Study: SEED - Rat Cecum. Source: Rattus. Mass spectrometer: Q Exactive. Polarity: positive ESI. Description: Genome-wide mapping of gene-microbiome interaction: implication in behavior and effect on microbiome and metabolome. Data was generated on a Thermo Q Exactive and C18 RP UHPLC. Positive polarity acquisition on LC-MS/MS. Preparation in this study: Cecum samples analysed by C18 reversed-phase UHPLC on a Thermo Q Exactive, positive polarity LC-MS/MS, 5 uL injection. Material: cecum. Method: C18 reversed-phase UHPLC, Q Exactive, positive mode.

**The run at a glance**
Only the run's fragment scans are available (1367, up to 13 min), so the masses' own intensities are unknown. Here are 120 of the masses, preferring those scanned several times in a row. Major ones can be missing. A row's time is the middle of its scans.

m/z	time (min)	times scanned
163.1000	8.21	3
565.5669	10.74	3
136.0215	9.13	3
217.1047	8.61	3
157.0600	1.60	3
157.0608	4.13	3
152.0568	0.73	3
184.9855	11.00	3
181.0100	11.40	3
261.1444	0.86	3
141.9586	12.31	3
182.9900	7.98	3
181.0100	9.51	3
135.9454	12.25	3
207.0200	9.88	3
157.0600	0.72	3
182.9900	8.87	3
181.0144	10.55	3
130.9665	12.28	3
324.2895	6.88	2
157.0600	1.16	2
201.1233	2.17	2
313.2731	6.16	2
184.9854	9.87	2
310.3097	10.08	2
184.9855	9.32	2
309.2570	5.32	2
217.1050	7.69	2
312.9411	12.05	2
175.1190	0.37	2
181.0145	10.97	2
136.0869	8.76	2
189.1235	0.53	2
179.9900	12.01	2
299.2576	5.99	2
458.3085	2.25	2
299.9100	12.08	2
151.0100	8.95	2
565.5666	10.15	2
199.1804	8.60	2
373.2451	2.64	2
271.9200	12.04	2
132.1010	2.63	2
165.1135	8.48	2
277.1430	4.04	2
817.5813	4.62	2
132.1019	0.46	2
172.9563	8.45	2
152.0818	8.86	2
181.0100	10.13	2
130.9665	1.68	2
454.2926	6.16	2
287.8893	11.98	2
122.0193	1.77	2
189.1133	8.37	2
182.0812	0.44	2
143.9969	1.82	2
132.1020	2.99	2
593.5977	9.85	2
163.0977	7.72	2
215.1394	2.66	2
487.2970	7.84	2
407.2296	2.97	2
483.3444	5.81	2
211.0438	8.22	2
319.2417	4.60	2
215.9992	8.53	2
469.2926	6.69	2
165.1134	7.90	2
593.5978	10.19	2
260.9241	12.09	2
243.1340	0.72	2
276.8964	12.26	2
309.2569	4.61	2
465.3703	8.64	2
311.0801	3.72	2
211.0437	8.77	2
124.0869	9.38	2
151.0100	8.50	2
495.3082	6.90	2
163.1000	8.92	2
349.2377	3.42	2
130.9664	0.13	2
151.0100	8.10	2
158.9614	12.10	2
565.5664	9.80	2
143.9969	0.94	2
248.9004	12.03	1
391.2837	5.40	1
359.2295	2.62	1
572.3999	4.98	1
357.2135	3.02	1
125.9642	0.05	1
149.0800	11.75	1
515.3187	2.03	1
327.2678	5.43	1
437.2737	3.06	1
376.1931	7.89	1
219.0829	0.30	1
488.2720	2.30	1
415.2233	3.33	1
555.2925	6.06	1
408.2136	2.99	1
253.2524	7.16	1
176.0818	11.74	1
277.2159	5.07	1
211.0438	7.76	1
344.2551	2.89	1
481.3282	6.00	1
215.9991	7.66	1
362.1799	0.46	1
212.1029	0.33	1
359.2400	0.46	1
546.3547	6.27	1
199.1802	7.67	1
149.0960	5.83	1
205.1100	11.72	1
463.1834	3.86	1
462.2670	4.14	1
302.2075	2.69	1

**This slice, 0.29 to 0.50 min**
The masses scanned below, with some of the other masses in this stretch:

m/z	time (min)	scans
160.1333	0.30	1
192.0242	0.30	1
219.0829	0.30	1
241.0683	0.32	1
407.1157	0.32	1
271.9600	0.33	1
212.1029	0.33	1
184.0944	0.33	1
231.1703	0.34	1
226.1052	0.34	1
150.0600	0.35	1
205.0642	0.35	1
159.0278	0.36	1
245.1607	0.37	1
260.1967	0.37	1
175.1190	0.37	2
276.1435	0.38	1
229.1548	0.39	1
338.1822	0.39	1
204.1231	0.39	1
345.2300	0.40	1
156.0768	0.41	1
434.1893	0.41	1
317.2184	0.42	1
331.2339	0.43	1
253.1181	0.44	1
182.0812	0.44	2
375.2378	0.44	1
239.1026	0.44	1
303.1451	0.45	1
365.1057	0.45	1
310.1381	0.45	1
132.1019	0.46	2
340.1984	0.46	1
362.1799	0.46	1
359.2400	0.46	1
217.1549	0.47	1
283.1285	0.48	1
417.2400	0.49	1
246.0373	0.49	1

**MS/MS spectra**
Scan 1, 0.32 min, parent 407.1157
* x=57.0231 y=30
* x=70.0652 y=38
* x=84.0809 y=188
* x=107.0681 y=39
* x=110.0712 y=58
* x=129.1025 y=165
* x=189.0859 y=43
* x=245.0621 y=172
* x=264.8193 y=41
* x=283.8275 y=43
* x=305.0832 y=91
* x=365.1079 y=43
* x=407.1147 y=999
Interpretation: Mass differences fit C6H10O5 to 245.0621. By mass alone: 129.1025 C6H13N2O+, 110.0712 C5H8N3+, 84.0809 C5H10N+, 70.0652 C4H8N+. Possible markers: 110.0712 (histidine immonium), 84.0809 (lysine or pipecolate immonium), 70.0652 (proline immonium). No formula scored well. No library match.

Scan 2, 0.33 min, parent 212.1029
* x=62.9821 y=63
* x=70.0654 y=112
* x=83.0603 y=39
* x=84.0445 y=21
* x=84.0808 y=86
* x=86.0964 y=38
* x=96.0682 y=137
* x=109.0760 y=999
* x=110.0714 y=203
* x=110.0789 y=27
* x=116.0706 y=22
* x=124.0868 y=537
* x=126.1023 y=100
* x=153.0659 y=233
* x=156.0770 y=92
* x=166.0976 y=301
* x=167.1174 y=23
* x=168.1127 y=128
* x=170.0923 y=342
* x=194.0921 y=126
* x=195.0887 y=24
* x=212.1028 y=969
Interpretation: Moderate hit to N-Acetyl-3-methylhistidine, CC(=O)NC(Cc1cncn1C)C(=O)O; C9H13N3O3 as [M+H]+. The formula is firmer than the structure. Belongs to Organic acids and derivatives / Carboxylic acids and derivatives.
Assigned peaks: 212.1028 C9H14N3O3+ (precursor); 194.0921 C9H12N3O2+ (H2O lost); 170.0923 C7H12N3O2+ (C2H2O lost); 168.1127 C8H14N3O+ (CO2 lost); 166.0976 C8H12N3O+ (CH2O2 lost); 153.0659 C7H9N2O2+ (C2H5NO lost); 126.1023 C6H12N3+ (C3H2O3 lost); 124.0868 C6H10N3+ (C3H4O3 lost); 109.0760 C6H9N2+; 83.0603 C4H7N2+

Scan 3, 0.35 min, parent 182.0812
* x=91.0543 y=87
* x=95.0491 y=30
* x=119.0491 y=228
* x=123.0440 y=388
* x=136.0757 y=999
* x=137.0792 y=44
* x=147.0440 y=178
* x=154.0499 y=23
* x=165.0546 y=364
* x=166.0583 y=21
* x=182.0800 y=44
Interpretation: Neutral formula C9H11NO3 ([M+H]+); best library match Tyrosine, SMILES NC(Cc1ccc(O)cc1)C(=O)O. (Carboxylic acids and derivatives).
Assigned peaks: 182.0800 C9H12NO3+ (precursor); 165.0546 C9H9O3+ (NH3 lost); 147.0440 C9H7O2+ (H2O + NH3 lost); 136.0757 C8H10NO+ (CH2O2 lost); 123.0440 C7H7O2+ (C2H5NO lost); 119.0491 C8H7O+ (CH5NO2 lost); 95.0491 C6H7O+ (C3H5NO2 lost); 91.0543 C7H7+ (C2H5NO3 lost)

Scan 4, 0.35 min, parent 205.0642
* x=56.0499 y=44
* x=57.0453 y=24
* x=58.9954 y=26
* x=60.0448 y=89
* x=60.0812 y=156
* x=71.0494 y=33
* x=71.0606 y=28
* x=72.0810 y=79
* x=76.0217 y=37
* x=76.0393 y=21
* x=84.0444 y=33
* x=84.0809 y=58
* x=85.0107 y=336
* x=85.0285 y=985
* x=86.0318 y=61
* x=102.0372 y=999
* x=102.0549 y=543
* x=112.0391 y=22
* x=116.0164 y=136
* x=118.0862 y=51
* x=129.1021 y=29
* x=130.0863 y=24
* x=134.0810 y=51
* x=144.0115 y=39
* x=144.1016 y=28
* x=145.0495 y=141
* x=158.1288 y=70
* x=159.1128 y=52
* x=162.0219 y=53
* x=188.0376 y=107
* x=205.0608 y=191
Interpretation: The ion is C7H13N2O3S+. Class: Carboxylic acids and derivatives.
Assigned peaks: 188.0376 C7H10NO3S+ (NH3 lost); 162.0219 C5H8NO3S+ (C2H5N lost); 134.0810 C5H12NO3+ (C2HNS lost); 118.0862 C5H12NO2+ (C2HNOS lost); 116.0164 C4H6NOS+ (C3H7NO2 lost); 102.0549 C4H8NO2+; 102.0372 C4H8NS+; 85.0285 C4H5O2+; 85.0107 C4H5S+; 84.0809 C5H10N+; 72.0810 C4H10N+; 60.0812 C3H10N+; 60.0448 C2H6NO+; 56.0499 C3H6N+
Candidates for C7H12N2O3S [M+H]+, with the chance of each: 2-[(2-methyl-1,3-thiazolidine-4-carbonyl)amino]acetic acid, CC1NC(C(=O)NCC(=O)O)CS1, p=0.08; C=CSCC(N)C(=O)NCC(=O)O (in silico), p=0.04; none of these, p=0.88

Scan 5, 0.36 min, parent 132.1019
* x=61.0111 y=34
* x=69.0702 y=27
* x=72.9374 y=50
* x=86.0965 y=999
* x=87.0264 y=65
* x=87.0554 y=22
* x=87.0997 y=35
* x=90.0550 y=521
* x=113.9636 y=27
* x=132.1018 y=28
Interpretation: C6H14NO2+; most likely C6H13NO2 as [M+H]+. No structure assigned. Class: Carboxylic acids and derivatives.
Assigned peaks: 132.1018 C6H14NO2+ (precursor); 90.0550 C3H8NO2+ (C3H6 lost); 86.0965 C5H12N+ (CH2O2 lost)
Candidates for C6H13NO2 [M+H]+, with the chance of each: Leucine, CC(C)CC(N)C(=O)O, p=0.27; Isoleucine, CCC(C)C(N)C(=O)O, p=0.06; none of these, p=0.67

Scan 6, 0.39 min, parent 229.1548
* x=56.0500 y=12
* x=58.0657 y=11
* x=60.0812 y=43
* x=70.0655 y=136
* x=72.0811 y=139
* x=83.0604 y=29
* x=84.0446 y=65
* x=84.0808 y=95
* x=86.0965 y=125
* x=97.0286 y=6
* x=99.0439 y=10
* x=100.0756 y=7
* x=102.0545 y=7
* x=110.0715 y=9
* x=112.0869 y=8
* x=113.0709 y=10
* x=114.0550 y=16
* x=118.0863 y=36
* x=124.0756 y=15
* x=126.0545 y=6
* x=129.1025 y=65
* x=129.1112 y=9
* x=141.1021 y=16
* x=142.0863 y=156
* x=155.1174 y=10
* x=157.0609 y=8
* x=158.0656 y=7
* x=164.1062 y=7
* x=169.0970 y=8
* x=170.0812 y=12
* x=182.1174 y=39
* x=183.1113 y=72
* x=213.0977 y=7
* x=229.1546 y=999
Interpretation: The ion is C11H21N2O3+. Class: Carboxylic acids and derivatives.
Assigned peaks: 229.1546 C11H21N2O3+ (precursor); 182.1174 C10H16NO2+ (CH5NO lost); 170.0812 C8H12NO3+ (C3H9N lost); 169.0970 C8H13N2O2+ (C3H8O lost); 164.1062 C10H14NO+; 157.0609 C6H9N2O3+ (C5H12 lost); 155.1174 C8H15N2O+ (C3H6O2 lost); 142.0863 C7H12NO2+ (C4H9NO lost); 141.1021 C7H13N2O+ (C4H8O2 lost); 129.1025 C6H13N2O+; 124.0756 C7H10NO+; 118.0863 C5H12NO2+; 114.0550 C5H8NO2+; 113.0709 C5H9N2O+; 102.0545 C4H8NO2+; 100.0756 C5H10NO+; 99.0439 C5H7O2+; 86.0965 C5H12N+; 84.0808 C5H10N+; 84.0446 C4H6NO+; 83.0604 C4H7N2+; 72.0811 C4H10N+; 70.0655 C4H8N+; 60.0812 C3H10N+; 58.0657 C3H8N+; 56.0500 C3H6N+

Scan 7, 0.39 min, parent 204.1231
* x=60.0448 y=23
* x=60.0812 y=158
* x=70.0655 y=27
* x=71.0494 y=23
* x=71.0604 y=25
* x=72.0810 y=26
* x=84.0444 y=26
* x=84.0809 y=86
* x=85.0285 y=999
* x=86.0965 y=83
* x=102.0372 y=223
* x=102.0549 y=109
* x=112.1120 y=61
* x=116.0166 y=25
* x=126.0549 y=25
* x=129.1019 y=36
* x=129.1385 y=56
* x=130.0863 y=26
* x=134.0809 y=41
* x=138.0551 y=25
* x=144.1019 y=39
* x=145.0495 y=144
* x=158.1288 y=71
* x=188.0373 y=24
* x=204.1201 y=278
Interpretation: The ion is C9H18NO4+.
Assigned peaks: 145.0495 C6H9O4+ (C3H9N lost); 134.0809 C5H12NO3+ (C4H6O lost); 112.1120 C7H14N+ (C2H4O4 lost); 102.0549 C4H8NO2+; 86.0965 C5H12N+; 85.0285 C4H5O2+; 84.0809 C5H10N+; 60.0812 C3H10N+

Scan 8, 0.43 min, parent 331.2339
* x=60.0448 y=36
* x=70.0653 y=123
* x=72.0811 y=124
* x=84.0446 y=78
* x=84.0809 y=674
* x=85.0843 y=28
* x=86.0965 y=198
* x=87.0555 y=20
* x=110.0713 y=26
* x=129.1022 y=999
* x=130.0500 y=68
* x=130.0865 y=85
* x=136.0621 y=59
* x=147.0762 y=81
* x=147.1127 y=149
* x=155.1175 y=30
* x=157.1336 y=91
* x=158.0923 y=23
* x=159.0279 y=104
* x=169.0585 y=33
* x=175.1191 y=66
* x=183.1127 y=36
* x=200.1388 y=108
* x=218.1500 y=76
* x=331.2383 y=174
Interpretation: Tentatively Lys-Ala-Leu, CC(C)CC(NC(=O)C(C)NC(=O)C(N)CCCCN)C(=O)O or a related isomer (C15H30N4O4, [M+H]+). Class: Polypeptides.
Assigned peaks: 218.1500 C9H20N3O3+; 200.1388 C9H18N3O2+; 175.1191 C6H15N4O2+; 159.0279 C4H5N3O4+•; 157.1336 C8H17N2O+; 147.1127 C6H15N2O2+; 147.0762 C5H11N2O3+; 130.0865 C6H12NO2+; 130.0500 C5H8NO3+; 129.1022 C6H13N2O+; 86.0965 C5H12N+; 84.0809 C5H10N+; 84.0446 C4H6NO+; 72.0811 C4H10N+; 70.0653 C4H8N+

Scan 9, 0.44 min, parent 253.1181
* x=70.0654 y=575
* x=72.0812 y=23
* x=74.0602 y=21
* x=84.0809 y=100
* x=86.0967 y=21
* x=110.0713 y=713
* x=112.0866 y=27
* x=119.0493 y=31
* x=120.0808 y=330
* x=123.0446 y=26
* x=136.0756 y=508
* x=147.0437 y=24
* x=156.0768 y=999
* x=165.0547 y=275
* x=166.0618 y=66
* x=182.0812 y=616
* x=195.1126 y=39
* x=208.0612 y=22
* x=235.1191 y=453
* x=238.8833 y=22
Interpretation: The ion is C12H17N2O4+. Class: Carboxylic acids and derivatives.
Assigned peaks: 182.0812 C9H12NO3+ (C3H5NO lost); 165.0547 C9H9O3+ (C3H8N2O lost); 136.0756 C8H10NO+; 120.0808 C8H10N+; 84.0809 C5H10N+; 70.0654 C4H8N+

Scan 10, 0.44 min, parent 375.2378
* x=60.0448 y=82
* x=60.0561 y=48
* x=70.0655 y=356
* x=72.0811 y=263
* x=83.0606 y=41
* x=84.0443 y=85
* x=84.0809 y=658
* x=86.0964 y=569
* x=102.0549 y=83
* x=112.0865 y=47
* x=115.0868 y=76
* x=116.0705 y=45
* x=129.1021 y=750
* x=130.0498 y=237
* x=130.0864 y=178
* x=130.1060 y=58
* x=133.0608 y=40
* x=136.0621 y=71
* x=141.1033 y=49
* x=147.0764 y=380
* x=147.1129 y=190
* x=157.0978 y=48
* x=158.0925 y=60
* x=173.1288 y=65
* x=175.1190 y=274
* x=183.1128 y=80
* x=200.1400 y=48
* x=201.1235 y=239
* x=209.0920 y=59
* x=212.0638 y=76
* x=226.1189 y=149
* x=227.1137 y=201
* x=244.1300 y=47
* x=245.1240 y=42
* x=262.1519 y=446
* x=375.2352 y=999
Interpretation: By mass alone: 173.1288 C8H17N2O2+, 158.0925 C6H12N3O2+, 147.1129 C6H15N2O2+, 147.0764 C5H11N2O3+, 136.0621 C5H6N5+, 130.0864 C6H12NO2+, 130.0498 C5H8NO3+, 129.1021 C6H13N2O+, 116.0705 C5H10NO2+, 115.0868 C5H11N2O+, 112.0865 C5H10N3+, 102.0549 C4H8NO2+, 86.0964 C5H12N+, 84.0809 C5H10N+, 84.0443 C4H6NO+, 83.0606 C4H7N2+, 72.0811 C4H10N+, 70.0655 C4H8N+, 60.0448 C2H6NO+. Possible markers: 86.0964 (leucine or isoleucine immonium), 84.0809 (lysine or pipecolate immonium), 70.0655 (proline immonium). No formula scored well. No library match.

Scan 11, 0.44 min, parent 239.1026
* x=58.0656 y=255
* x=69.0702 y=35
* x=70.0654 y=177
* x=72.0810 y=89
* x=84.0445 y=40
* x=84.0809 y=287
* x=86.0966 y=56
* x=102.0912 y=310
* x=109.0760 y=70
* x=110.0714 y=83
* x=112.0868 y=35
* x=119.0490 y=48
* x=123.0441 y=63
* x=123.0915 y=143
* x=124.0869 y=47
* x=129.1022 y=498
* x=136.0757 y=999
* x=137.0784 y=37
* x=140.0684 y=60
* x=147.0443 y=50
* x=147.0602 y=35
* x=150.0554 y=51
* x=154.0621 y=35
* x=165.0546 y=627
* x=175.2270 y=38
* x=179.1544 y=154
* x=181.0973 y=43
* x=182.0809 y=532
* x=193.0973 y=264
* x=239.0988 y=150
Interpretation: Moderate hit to Gly-Tyr, NCC(=O)NC(Cc1ccc(O)cc1)C(=O)O; C11H14N2O4 as [M+H]+. The formula is firmer than the structure. Compound class: Organic acids and derivatives > Carboxylic acids and derivatives.
Assigned peaks: 193.0973 C10H13N2O2+ (CH2O2 lost); 182.0809 C9H12NO3+ (C2H3NO lost); 165.0546 C9H9O3+ (C2H6N2O lost); 147.0443 C9H7O2+ (C2H8N2O2 lost); 136.0757 C8H10NO+; 123.0441 C7H7O2+; 119.0490 C8H7O+; 86.0966 C5H12N+; 84.0809 C5H10N+; 72.0810 C4H10N+; 70.0654 C4H8N+

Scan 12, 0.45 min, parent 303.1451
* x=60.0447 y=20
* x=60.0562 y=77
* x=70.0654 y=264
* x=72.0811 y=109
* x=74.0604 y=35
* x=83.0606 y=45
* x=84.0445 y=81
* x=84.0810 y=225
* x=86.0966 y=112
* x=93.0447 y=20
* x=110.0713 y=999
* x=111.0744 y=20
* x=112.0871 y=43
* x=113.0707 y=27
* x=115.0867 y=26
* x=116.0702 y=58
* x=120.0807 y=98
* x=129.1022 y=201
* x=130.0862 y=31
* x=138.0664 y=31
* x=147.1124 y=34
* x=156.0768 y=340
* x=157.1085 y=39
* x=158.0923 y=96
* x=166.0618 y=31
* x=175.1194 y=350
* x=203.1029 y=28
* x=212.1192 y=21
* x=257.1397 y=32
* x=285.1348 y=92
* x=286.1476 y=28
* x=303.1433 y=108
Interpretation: C15H19N4O3+; most likely C15H18N4O3 as [M+H]+. No structure assigned. This scan alone may not settle the call.
Assigned peaks: 303.1433 C15H19N4O3+ (precursor); 285.1348 C15H17N4O2+ (H2O lost); 158.0923 C6H12N3O2+; 156.0768 C6H10N3O2+; 129.1022 C6H13N2O+; 120.0807 C8H10N+; 116.0702 C5H10NO2+; 112.0871 C5H10N3+; 110.0713 C5H8N3+; 86.0966 C5H12N+; 84.0810 C5H10N+; 84.0445 C4H6NO+; 83.0606 C4H7N2+; 72.0811 C4H10N+; 70.0654 C4H8N+

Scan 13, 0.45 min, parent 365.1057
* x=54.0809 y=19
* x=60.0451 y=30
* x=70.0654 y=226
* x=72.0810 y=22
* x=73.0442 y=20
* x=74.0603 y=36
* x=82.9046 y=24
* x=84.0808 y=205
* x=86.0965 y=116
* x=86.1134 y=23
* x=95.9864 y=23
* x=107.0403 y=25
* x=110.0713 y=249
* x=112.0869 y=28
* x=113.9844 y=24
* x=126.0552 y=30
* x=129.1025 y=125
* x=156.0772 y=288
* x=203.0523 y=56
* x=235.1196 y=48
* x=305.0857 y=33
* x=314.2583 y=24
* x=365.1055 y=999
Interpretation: Mass differences fit C2H4O2 to 305.0857, C6H10O5 to 203.0523. By mass alone: 129.1025 C6H13N2O+, 126.0552 C6H8NO2+, 112.0869 C5H10N3+, 110.0713 C5H8N3+, 86.0965 C5H12N+, 84.0808 C5H10N+, 74.0603 C3H8NO+, 72.0810 C4H10N+, 70.0654 C4H8N+. Possible markers: 110.0713 (histidine immonium), 86.0965 (leucine or isoleucine immonium), 84.0808 (lysine or pipecolate immonium). No formula scored well. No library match.

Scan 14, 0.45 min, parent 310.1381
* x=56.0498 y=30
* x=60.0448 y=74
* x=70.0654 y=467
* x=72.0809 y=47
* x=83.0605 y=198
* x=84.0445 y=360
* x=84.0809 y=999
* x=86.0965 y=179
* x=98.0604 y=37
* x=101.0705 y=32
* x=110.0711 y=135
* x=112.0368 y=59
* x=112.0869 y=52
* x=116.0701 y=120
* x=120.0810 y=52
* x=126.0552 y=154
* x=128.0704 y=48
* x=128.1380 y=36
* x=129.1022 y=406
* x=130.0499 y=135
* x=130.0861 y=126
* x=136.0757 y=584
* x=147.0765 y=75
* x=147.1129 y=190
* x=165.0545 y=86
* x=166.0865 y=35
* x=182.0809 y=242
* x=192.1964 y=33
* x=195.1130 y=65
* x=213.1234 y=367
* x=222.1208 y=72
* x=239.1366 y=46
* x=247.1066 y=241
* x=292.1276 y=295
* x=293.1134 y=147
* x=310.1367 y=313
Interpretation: Tentatively Gln-Tyr, NC(=O)CCC(N)C(=O)NC(Cc1ccc(O)cc1)C(=O)O or a related isomer (C14H19N3O5, [M+H]+). Class: Carboxylic acids and derivatives.
Assigned peaks: 310.1367 C14H20N3O5+ (precursor); 293.1134 C14H17N2O5+ (NH3 lost); 213.1234 C10H17N2O3+ (C4H3NO2 lost); 195.1130 C10H15N2O2+; 182.0809 C9H12NO3+; 165.0545 C9H9O3+; 147.1129 C6H15N2O2+; 147.0765 C5H11N2O3+; 136.0757 C8H10NO+; 130.0861 C6H12NO2+; 130.0499 C5H8NO3+; 129.1022 C6H13N2O+; 128.0704 C6H10NO2+; 126.0552 C6H8NO2+; 120.0810 C8H10N+; 116.0701 C5H10NO2+; 112.0869 C5H10N3+; 110.0711 C5H8N3+; 86.0965 C5H12N+; 84.0809 C5H10N+; 84.0445 C4H6NO+; 83.0605 C4H7N2+; 72.0809 C4H10N+; 70.0654 C4H8N+; 60.0448 C2H6NO+

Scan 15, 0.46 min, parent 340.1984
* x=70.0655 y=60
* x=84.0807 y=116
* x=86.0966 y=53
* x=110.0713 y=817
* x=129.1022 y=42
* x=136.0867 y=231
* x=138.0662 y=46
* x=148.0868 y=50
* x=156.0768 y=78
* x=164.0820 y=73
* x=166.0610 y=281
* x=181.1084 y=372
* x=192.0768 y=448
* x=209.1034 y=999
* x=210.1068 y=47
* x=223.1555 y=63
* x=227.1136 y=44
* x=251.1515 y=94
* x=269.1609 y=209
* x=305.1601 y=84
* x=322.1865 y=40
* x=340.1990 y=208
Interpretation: C15H26N5O4+; most likely C15H25N5O4 as [M+H]+. No structure assigned. Class: Polypeptides.
Assigned peaks: 340.1990 C15H26N5O4+ (precursor); 322.1865 C15H24N5O3+ (H2O lost); 305.1601 C15H21N4O3+ (H2O + NH3 lost); 269.1609 C12H21N4O3+ (C3H5NO lost); 227.1136 C9H15N4O3+; 223.1555 C11H19N4O+; 209.1034 C9H13N4O2+; 192.0768 C9H10N3O2+; 181.1084 C8H13N4O+; 166.0610 C7H8N3O2+; 164.0820 C8H10N3O+; 156.0768 C6H10N3O2+; 148.0868 C8H10N3+; 138.0662 C6H8N3O+; 136.0867 C7H10N3+; 129.1022 C6H13N2O+; 110.0713 C5H8N3+; 86.0966 C5H12N+; 84.0807 C5H10N+; 70.0655 C4H8N+
Candidates for C15H25N5O4 [M+H]+, with the chance of each: CCC(C)C(NC(=O)C(Cc1cnc[nH]1)NC(=O)C(C)N)C(=O)O, p=0.14; CC(C)CC(NC(=O)C(Cc1cnc[nH]1)NC(=O)C(C)N)C(=O)O, p=0.13; none of these, p=0.73

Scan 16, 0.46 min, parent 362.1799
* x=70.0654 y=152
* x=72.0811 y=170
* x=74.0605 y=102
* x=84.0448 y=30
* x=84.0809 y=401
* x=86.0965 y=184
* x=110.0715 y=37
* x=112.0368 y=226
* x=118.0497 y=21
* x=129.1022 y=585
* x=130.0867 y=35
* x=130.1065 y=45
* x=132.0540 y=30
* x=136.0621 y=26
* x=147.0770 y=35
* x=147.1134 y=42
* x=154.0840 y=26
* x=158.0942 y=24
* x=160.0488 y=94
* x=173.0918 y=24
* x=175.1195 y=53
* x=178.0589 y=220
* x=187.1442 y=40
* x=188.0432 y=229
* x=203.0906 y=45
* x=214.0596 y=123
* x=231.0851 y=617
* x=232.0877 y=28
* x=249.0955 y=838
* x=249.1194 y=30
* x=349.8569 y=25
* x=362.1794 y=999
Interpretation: Appears at about the same time as scan 15, and together they fit one molecule, C15H25N5O4, as [M+H]+ there and [M+Na]+ here. The ion is then C15H25N5NaO4+.
Assigned peaks: 362.1794 C15H25N5NaO4+ (precursor); 249.0955 C9H14N4NaO3+; 231.0851 C9H12N4NaO2+; 214.0596 C9H9N3NaO2+; 203.0906 C8H12N4NaO+; 188.0432 C7H7N3NaO2+; 187.1442 C9H19N2O2+; 178.0589 C6H9N3NaO2+; 175.1195 C6H15N4O2+; 160.0488 C6H7N3NaO+; 147.1134 C6H15N2O2+; 147.0770 C5H11N2O3+; 130.0867 C6H12NO2+; 129.1022 C6H13N2O+; 112.0368 C3H7NNaO2+; 110.0715 C5H8N3+; 86.0965 C5H12N+; 84.0809 C5H10N+; 74.0605 C3H8NO+; 72.0811 C4H10N+; 70.0654 C4H8N+
Candidates for C15H25N5O4 [M+Na]+, with the chance of each: CCC(C)C(NC(=O)C(Cc1cnc[nH]1)NC(=O)C(C)N)C(=O)O, p=0.06; CC(C)CC(NC(=O)C(Cc1cnc[nH]1)NC(=O)C(C)N)C(=O)O, p=0.04; none of these, p=0.90

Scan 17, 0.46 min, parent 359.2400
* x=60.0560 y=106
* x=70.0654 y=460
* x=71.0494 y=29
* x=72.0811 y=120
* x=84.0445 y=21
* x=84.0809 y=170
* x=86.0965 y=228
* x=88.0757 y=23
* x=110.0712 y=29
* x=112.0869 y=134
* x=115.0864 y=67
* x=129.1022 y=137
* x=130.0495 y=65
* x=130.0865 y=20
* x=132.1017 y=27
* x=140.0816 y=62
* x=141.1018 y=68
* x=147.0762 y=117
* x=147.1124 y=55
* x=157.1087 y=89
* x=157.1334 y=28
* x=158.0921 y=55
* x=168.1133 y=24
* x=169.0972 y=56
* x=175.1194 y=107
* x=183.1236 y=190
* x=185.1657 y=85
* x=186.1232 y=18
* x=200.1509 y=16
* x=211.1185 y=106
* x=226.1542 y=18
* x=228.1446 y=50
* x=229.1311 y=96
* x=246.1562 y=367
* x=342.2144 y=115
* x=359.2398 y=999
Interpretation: Tentatively Arg-Ala-Ile, CCC(C)C(NC(=O)C(C)NC(=O)C(N)CCCN=C(N)N)C(=O)O or a related isomer (C15H30N6O4, [M+H]+). Class: Polypeptides.
Assigned peaks: 359.2398 C15H31N6O4+ (precursor); 342.2144 C15H28N5O4+ (NH3 lost); 246.1562 C9H20N5O3+; 228.1446 C9H18N5O2+; 211.1185 C9H15N4O2+; 185.1657 C10H21N2O+; 183.1236 C8H15N4O+; 175.1194 C6H15N4O2+; 169.0972 C8H13N2O2+; 168.1133 C8H14N3O+; 158.0921 C6H12N3O2+; 157.1334 C8H17N2O+; 157.1087 C6H13N4O+; 147.1124 C6H15N2O2+; 147.0762 C5H11N2O3+; 141.1018 C7H13N2O+; 140.0816 C6H10N3O+; 132.1017 C6H14NO2+; 130.0865 C6H12NO2+; 130.0495 C5H8NO3+; 129.1022 C6H13N2O+; 115.0864 C5H11N2O+; 112.0869 C5H10N3+; 110.0712 C5H8N3+; 88.0757 C4H10NO+; 86.0965 C5H12N+; 84.0809 C5H10N+; 84.0445 C4H6NO+; 72.0811 C4H10N+; 71.0494 C4H7O+; 70.0654 C4H8N+
Candidates for C15H30N6O4 [M+H]+, with the chance of each: Arg-Ala-Ile, CCC(C)C(NC(=O)C(C)NC(=O)C(N)CCCN=C(N)N)C(=O)O, p=0.27; Arg-Ala-Leu, CC(C)CC(NC(=O)C(C)NC(=O)C(N)CCCN=C(N)N)C(=O)O, p=0.04; none of these, p=0.69

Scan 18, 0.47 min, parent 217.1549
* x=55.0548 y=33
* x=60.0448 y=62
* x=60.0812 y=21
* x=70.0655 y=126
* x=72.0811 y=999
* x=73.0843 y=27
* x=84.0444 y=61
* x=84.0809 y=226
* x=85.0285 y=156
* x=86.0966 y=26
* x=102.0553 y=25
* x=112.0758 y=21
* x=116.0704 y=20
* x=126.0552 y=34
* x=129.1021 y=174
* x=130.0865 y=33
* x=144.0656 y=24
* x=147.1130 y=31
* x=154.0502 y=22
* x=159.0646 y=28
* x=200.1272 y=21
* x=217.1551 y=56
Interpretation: C10H21N2O3+; most likely C10H20N2O3 as [M+H]+. No structure assigned. Class: Carboxylic acids and derivatives.
Assigned peaks: 217.1551 C10H21N2O3+ (precursor); 129.1021 C6H13N2O+ (C4H8O2 lost); 85.0285 C4H5O2+; 84.0809 C5H10N+; 84.0444 C4H6NO+; 72.0811 C4H10N+; 70.0655 C4H8N+; 60.0448 C2H6NO+
Candidates for C10H20N2O3 [M+H]+, with the chance of each: Valylvaline, CC(C)C(N)C(=O)NC(C(=O)O)C(C)C, p=0.18; 2-(2-aminopentanoylamino)-3-methylbutanoic acid, CCCC(N)C(=O)NC(C(=O)O)C(C)C, p=0.04; none of these, p=0.78

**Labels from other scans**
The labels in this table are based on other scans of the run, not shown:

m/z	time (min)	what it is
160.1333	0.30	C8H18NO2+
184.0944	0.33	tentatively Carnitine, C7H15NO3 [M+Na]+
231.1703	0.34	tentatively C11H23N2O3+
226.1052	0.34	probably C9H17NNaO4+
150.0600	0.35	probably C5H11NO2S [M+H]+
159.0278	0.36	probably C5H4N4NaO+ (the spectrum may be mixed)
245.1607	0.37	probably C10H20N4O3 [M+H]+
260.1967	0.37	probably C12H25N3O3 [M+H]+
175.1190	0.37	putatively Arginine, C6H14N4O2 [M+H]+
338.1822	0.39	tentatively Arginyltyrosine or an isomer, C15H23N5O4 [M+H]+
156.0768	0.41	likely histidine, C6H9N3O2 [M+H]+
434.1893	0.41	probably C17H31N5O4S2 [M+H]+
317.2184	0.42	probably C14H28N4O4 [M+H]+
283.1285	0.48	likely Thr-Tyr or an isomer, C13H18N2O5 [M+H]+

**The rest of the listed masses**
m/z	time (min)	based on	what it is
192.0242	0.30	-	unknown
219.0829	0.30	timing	probably [M+2Na-H]+ of the molecule that gives 175.1190 (putatively Arginine)
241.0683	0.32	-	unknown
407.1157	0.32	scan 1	unknown
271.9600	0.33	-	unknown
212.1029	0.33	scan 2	tentatively N-Acetyl-3-methylhistidine or an isomer, C9H13N3O3 [M+H]+
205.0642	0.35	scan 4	C7H13N2O3S+
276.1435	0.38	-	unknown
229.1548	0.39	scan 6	C11H21N2O3+
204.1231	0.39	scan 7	C9H18NO4+
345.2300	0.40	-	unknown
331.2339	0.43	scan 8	tentatively Lys-Ala-Leu or an isomer, C15H30N4O4 [M+H]+
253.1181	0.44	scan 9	C12H17N2O4+
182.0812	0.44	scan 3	putatively Tyrosine, C9H11NO3 [M+H]+
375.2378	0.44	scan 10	unknown
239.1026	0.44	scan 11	tentatively Gly-Tyr or an isomer, C11H14N2O4 [M+H]+
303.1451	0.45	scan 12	probably C15H18N4O3 [M+H]+
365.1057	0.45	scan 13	unknown
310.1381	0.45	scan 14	tentatively Gln-Tyr or an isomer, C14H19N3O5 [M+H]+
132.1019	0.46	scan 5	probably C6H13NO2 [M+H]+
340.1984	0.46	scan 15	probably C15H25N5O4 [M+H]+
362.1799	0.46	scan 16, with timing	probably [M+Na]+ of the molecule that gives 340.1984 (C15H25N5O4)
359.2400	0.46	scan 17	tentatively Arg-Ala-Ile or an isomer, C15H30N6O4 [M+H]+
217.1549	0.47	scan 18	probably C10H20N2O3 [M+H]+
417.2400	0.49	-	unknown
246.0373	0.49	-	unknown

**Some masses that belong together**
- At 0.37 min, 2 masses probably come from one molecule, putatively Arginine (C6H14N4O2): 175.1190 [M+H]+ and 219.0829 [M+2Na-H]+.
- At 0.46 min, 2 masses probably come from one molecule, C15H25N5O4: 340.1984 [M+H]+ and 362.1799 [M+Na]+.